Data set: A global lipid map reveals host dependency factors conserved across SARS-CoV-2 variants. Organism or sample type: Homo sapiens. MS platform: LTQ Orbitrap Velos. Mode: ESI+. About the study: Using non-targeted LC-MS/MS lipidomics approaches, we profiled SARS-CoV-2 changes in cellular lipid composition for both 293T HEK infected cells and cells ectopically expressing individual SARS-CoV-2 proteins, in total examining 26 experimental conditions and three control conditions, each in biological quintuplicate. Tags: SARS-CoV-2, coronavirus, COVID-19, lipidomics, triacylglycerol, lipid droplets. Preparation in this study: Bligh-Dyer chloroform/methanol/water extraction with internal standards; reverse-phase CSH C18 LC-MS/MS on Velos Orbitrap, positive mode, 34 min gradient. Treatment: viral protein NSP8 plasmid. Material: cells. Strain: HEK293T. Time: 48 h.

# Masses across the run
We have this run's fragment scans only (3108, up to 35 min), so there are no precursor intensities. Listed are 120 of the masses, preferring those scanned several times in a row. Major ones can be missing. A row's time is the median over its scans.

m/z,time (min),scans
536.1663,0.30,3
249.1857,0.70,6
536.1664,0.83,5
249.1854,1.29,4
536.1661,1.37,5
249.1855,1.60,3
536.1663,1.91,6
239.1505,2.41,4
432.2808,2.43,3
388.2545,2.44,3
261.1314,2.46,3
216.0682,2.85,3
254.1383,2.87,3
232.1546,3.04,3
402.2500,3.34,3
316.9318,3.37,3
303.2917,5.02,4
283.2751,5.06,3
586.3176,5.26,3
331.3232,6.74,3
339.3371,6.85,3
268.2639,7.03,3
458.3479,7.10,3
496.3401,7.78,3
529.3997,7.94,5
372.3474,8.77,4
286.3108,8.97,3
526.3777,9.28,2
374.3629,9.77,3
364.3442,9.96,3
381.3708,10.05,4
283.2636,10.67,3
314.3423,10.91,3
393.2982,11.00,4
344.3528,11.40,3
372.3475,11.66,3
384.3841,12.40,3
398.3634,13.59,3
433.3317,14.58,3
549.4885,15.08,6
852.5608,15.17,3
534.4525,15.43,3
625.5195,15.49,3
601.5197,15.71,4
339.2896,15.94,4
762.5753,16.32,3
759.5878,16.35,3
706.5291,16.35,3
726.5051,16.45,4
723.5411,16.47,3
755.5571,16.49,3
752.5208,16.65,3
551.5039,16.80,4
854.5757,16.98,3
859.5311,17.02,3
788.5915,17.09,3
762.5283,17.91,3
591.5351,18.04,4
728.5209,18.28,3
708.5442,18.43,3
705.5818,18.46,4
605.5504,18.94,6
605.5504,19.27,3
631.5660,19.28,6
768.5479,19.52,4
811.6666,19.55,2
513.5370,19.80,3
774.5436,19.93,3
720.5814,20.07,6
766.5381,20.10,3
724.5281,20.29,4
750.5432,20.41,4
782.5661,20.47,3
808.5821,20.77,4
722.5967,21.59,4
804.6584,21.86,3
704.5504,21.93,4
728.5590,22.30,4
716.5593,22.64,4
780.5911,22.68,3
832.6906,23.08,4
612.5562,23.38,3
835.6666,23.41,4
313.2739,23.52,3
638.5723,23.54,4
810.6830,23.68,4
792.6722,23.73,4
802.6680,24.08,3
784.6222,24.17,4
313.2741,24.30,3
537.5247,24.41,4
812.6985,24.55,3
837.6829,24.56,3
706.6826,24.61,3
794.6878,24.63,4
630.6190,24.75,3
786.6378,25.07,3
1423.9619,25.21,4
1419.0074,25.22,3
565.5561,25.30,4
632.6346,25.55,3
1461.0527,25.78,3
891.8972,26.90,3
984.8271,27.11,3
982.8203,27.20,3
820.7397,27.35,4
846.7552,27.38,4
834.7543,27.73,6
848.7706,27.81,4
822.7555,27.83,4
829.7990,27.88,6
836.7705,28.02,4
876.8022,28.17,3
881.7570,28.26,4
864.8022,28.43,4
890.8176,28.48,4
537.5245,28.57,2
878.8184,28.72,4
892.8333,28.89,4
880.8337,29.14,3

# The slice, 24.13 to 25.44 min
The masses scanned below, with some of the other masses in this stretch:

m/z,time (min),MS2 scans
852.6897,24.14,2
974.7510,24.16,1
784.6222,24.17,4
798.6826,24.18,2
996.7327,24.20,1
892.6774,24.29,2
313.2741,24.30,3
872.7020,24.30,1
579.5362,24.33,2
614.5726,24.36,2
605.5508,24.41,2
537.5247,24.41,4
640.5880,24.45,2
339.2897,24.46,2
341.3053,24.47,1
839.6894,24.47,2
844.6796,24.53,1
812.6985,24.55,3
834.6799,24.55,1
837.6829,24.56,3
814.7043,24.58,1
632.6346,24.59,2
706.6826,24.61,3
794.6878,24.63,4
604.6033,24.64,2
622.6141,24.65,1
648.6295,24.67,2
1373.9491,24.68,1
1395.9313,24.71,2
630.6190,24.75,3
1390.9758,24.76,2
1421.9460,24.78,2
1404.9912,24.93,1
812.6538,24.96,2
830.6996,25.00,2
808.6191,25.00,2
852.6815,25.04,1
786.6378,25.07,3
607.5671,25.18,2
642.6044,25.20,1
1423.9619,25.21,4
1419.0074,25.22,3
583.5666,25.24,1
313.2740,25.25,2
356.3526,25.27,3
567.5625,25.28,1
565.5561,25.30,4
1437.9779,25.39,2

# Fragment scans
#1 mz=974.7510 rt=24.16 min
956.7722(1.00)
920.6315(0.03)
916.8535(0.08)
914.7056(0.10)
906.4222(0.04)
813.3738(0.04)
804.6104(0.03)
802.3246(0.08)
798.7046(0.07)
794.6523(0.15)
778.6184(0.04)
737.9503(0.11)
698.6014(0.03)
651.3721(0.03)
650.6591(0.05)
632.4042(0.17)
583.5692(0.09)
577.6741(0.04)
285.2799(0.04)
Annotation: Best ion formula, uncertain: C54H104NO13+. This scan alone may not settle the call. Much of the strong signal is not assigned to this ion.

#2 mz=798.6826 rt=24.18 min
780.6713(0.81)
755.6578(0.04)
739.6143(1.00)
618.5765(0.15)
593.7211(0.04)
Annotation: Best ion formula, uncertain: C47H92NO8+.

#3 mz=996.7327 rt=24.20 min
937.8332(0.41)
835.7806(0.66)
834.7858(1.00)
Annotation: Best ion formula, uncertain: C54H103NNaO13+. This scan alone may not settle the call.

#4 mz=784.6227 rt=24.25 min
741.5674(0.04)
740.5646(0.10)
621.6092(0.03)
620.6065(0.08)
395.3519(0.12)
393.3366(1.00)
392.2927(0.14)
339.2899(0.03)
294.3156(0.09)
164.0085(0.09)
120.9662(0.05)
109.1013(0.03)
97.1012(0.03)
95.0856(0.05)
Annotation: Ion C45H87NO7P+, likely [M+H]+ of C45H86NO7P; structure open. Likely class: Glycerophospholipids.
Annotated peaks:
- 95.0856 = C7H11+
- 294.3156 = C20H40N+
- 392.2927 = C20H43NO4P+
- 393.3366 = C25H45O3+
- 395.3519 = C25H47O3+

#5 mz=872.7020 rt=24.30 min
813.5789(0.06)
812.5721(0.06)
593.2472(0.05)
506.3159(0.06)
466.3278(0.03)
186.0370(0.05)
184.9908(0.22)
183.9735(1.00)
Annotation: Best ion formula, uncertain: C50H97NO8P+. What was isolated is the M+2 isotope of that ion.

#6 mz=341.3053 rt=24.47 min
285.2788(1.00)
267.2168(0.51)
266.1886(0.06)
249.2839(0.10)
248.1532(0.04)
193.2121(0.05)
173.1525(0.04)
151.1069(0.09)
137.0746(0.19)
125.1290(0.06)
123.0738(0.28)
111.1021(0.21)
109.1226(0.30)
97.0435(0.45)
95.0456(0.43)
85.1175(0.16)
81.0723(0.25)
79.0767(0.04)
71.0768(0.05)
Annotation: The ion is C21H41O3+. Much of the strong signal is not assigned to this ion.

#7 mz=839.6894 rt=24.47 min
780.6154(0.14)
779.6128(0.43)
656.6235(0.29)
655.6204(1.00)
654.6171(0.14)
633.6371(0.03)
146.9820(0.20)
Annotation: A weak lead: SM 42:1;O2, C47H95N2O6P, [M+Na]+. What was isolated is the M+2 isotope of that ion.

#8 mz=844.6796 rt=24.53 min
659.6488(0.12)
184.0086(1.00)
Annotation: Best ion formula, uncertain: C48H95NO8P+. This scan alone may not settle the call.

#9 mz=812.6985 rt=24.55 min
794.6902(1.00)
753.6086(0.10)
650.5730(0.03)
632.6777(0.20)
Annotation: Ion C48H94NO8+, likely [M+H]+ of C48H93NO8; structure open. Likely class: Sphingolipids. This scan alone may not settle the call.
Annotated peaks:
- 794.6902 = C48H92NO7+ (loss of H2O)

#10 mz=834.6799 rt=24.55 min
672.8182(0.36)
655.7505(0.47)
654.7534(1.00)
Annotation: Elutes with scan 9, and the two masses fit one molecule, C48H93NO8, as [M+H]+ there and [M+Na]+ here. So this ion is probably C48H93NNaO8+.

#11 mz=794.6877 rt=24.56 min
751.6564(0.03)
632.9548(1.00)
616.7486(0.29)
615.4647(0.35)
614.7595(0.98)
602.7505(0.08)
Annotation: Best ion formula, uncertain: C48H92NO7+. Much of the strong signal is not assigned to this ion.

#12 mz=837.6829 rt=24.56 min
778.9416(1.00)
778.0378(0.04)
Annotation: The ion is C47H95N2NaO6P+. This scan alone may not settle the call.

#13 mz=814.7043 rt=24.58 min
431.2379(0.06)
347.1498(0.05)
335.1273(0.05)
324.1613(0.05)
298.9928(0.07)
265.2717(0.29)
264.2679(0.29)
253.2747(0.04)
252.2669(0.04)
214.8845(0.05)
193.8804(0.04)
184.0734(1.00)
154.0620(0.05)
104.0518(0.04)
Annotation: A weak lead: CerP 48:1;O2, C48H96NO6P, [M+H]+.
Annotated peaks:
- 154.0620 = C4H13NO3P+
- 184.0734 = C5H15NO4P+
- 264.2679 = C18H34N+

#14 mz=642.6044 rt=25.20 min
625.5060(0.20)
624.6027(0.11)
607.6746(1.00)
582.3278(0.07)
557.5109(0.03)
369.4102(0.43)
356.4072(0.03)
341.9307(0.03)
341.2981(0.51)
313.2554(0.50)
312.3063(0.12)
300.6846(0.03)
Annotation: Best ion formula, uncertain: C39H80NO5+. Much of the strong signal is not assigned to this ion.

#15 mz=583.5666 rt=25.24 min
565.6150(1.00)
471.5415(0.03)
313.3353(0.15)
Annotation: The ion is C37H75O4+. This scan alone may not settle the call. Much of the strong signal is not assigned to this ion.

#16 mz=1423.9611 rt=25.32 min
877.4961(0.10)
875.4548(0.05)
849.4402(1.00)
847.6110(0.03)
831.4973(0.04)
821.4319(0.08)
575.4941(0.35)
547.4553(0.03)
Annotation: Best ion formula, uncertain: C77H142NaO17P2+. This scan alone may not settle the call. Much of the strong signal is not assigned to this ion.

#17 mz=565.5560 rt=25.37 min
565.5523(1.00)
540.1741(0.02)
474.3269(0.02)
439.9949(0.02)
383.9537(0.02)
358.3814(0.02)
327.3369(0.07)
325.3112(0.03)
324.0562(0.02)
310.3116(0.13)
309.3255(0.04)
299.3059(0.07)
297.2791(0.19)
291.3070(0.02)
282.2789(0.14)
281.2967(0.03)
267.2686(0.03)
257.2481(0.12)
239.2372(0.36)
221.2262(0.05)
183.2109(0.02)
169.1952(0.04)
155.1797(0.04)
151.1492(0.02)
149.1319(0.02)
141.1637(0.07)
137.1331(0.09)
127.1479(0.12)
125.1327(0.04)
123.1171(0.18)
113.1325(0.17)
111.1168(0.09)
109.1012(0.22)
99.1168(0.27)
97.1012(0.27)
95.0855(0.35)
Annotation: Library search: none. Candidate ion formulas, none certain: C37H73O3+, score 0.75. Top candidate: [M+H]+ of C37H72O3. If C37H73O3+: fragment formulas: 325.3112 C21H41O2+, 297.2791 C19H37O2+, 267.2686 C18H35O+, 257.2481 C16H33O2+, 239.2372 C16H31O+, 221.2262 C16H29+, 183.2109 C13H27+, 169.1952 C12H25+, 155.1797 C11H23+, 151.1492 C11H19+, 149.1319 C11H17+, 141.1637 C10H21+, 137.1331 C10H17+, 127.1479 C9H19+, 125.1327 C9H17+, 123.1171 C9H15+, 113.1325 C8H17+, 111.1168 C8H15+, 109.1012 C8H13+, 99.1168 C7H15+, 97.1012 C7H13+, 95.0855 C7H11+.

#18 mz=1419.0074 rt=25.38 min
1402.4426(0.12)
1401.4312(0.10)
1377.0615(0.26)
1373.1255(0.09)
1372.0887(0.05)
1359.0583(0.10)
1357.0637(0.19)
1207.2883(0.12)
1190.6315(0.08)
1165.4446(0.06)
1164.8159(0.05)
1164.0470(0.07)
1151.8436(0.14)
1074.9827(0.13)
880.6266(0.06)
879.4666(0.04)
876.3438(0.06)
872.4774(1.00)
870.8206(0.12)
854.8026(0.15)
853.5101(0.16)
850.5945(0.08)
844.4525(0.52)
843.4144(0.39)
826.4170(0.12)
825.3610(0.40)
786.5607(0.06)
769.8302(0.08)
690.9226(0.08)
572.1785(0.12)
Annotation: Best ion formula, uncertain: C77H146NO17P2+. Much of the strong signal is not assigned to this ion.

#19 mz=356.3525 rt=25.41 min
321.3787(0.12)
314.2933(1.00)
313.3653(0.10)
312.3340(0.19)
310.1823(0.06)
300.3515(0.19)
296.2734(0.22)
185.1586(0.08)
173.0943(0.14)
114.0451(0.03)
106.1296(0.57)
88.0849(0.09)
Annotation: Best ion formula, uncertain: C22H46NO2+. Much of the strong signal is not assigned to this ion.

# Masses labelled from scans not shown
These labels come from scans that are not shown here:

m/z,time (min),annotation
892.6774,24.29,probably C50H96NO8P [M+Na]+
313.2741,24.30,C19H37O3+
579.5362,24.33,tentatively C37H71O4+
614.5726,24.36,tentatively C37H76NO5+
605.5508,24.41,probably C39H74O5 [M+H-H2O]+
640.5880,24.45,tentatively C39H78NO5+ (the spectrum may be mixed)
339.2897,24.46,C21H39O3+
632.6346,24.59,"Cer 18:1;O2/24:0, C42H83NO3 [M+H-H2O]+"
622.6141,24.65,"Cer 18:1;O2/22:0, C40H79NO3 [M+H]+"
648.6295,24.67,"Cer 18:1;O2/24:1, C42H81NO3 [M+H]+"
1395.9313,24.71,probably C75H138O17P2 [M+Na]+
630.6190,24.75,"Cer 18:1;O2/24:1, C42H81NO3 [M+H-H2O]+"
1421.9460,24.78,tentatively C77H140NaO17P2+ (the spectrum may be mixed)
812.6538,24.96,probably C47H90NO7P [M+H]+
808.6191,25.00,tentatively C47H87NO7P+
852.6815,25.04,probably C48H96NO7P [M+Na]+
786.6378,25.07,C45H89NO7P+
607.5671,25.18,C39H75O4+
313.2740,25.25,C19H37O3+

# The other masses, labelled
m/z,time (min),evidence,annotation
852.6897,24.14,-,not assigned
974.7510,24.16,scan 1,tentatively C54H104NO13+ (the spectrum may be mixed)
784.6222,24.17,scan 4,probably C45H86NO7P [M+H]+
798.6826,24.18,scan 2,tentatively C47H92NO8+
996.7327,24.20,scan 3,tentatively C54H103NNaO13+
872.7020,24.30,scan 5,perhaps an isotope peak of C50H97NO8P+
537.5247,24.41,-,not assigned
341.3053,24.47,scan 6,probably C21H41O3+ (the spectrum may be mixed)
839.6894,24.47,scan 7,perhaps an isotope peak of C47H95N2NaO6P+
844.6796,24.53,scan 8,tentatively C48H95NO8P+
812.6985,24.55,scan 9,probably C48H93NO8 [M+H]+
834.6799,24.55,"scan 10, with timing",probably [M+Na]+ of the molecule that gives 812.6985 (C48H93NO8)
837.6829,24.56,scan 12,probably C47H95N2NaO6P+
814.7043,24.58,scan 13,"tentatively CerP 48:1;O2, C48H96NO6P [M+H]+"
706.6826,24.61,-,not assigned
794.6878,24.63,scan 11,tentatively C48H92NO7+ (the spectrum may be mixed)
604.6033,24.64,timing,probably [M+H-H2O]+ of the molecule that gives 622.6141 (Cer 18:1;O2/22:0)
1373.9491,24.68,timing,probably [M+H]+ of the molecule that gives 1395.9313 (C75H138O17P2)
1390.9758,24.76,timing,probably [M+NH4]+ of the molecule that gives 1395.9313 (C75H138O17P2)
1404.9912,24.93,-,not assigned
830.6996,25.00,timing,probably [M+H]+ of the molecule that gives 852.6815 (C48H96NO7P)
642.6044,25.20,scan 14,tentatively C39H80NO5+ (the spectrum may be mixed)
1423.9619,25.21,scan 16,tentatively C77H142NaO17P2+ (the spectrum may be mixed)
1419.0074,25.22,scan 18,tentatively C77H146NO17P2+ (the spectrum may be mixed)
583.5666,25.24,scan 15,probably C37H75O4+ (the spectrum may be mixed)
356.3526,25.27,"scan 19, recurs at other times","tentatively C22H46NO2+ (the spectrum may be mixed) (perhaps background, or a peak's tail)"
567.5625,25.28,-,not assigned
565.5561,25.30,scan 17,not assigned
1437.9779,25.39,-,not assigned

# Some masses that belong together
- At 24.55 min, 2 masses probably come from one molecule, C48H93NO8: 812.6985 [M+H]+ and 834.6799 [M+Na]+.
- At 24.65 min, 2 masses probably come from one molecule, Cer 18:1;O2/22:0 (C40H79NO3): 622.6141 [M+H]+ and 604.6033 [M+H-H2O]+.
- At 24.71 min, 3 masses probably come from one molecule, C75H138O17P2: 1395.9313 [M+Na]+, 1373.9491 [M+H]+ and 1390.9758 [M+NH4]+.
- At 25.04 min, 2 masses probably come from one molecule, C48H96NO7P: 852.6815 [M+Na]+ and 830.6996 [M+H]+.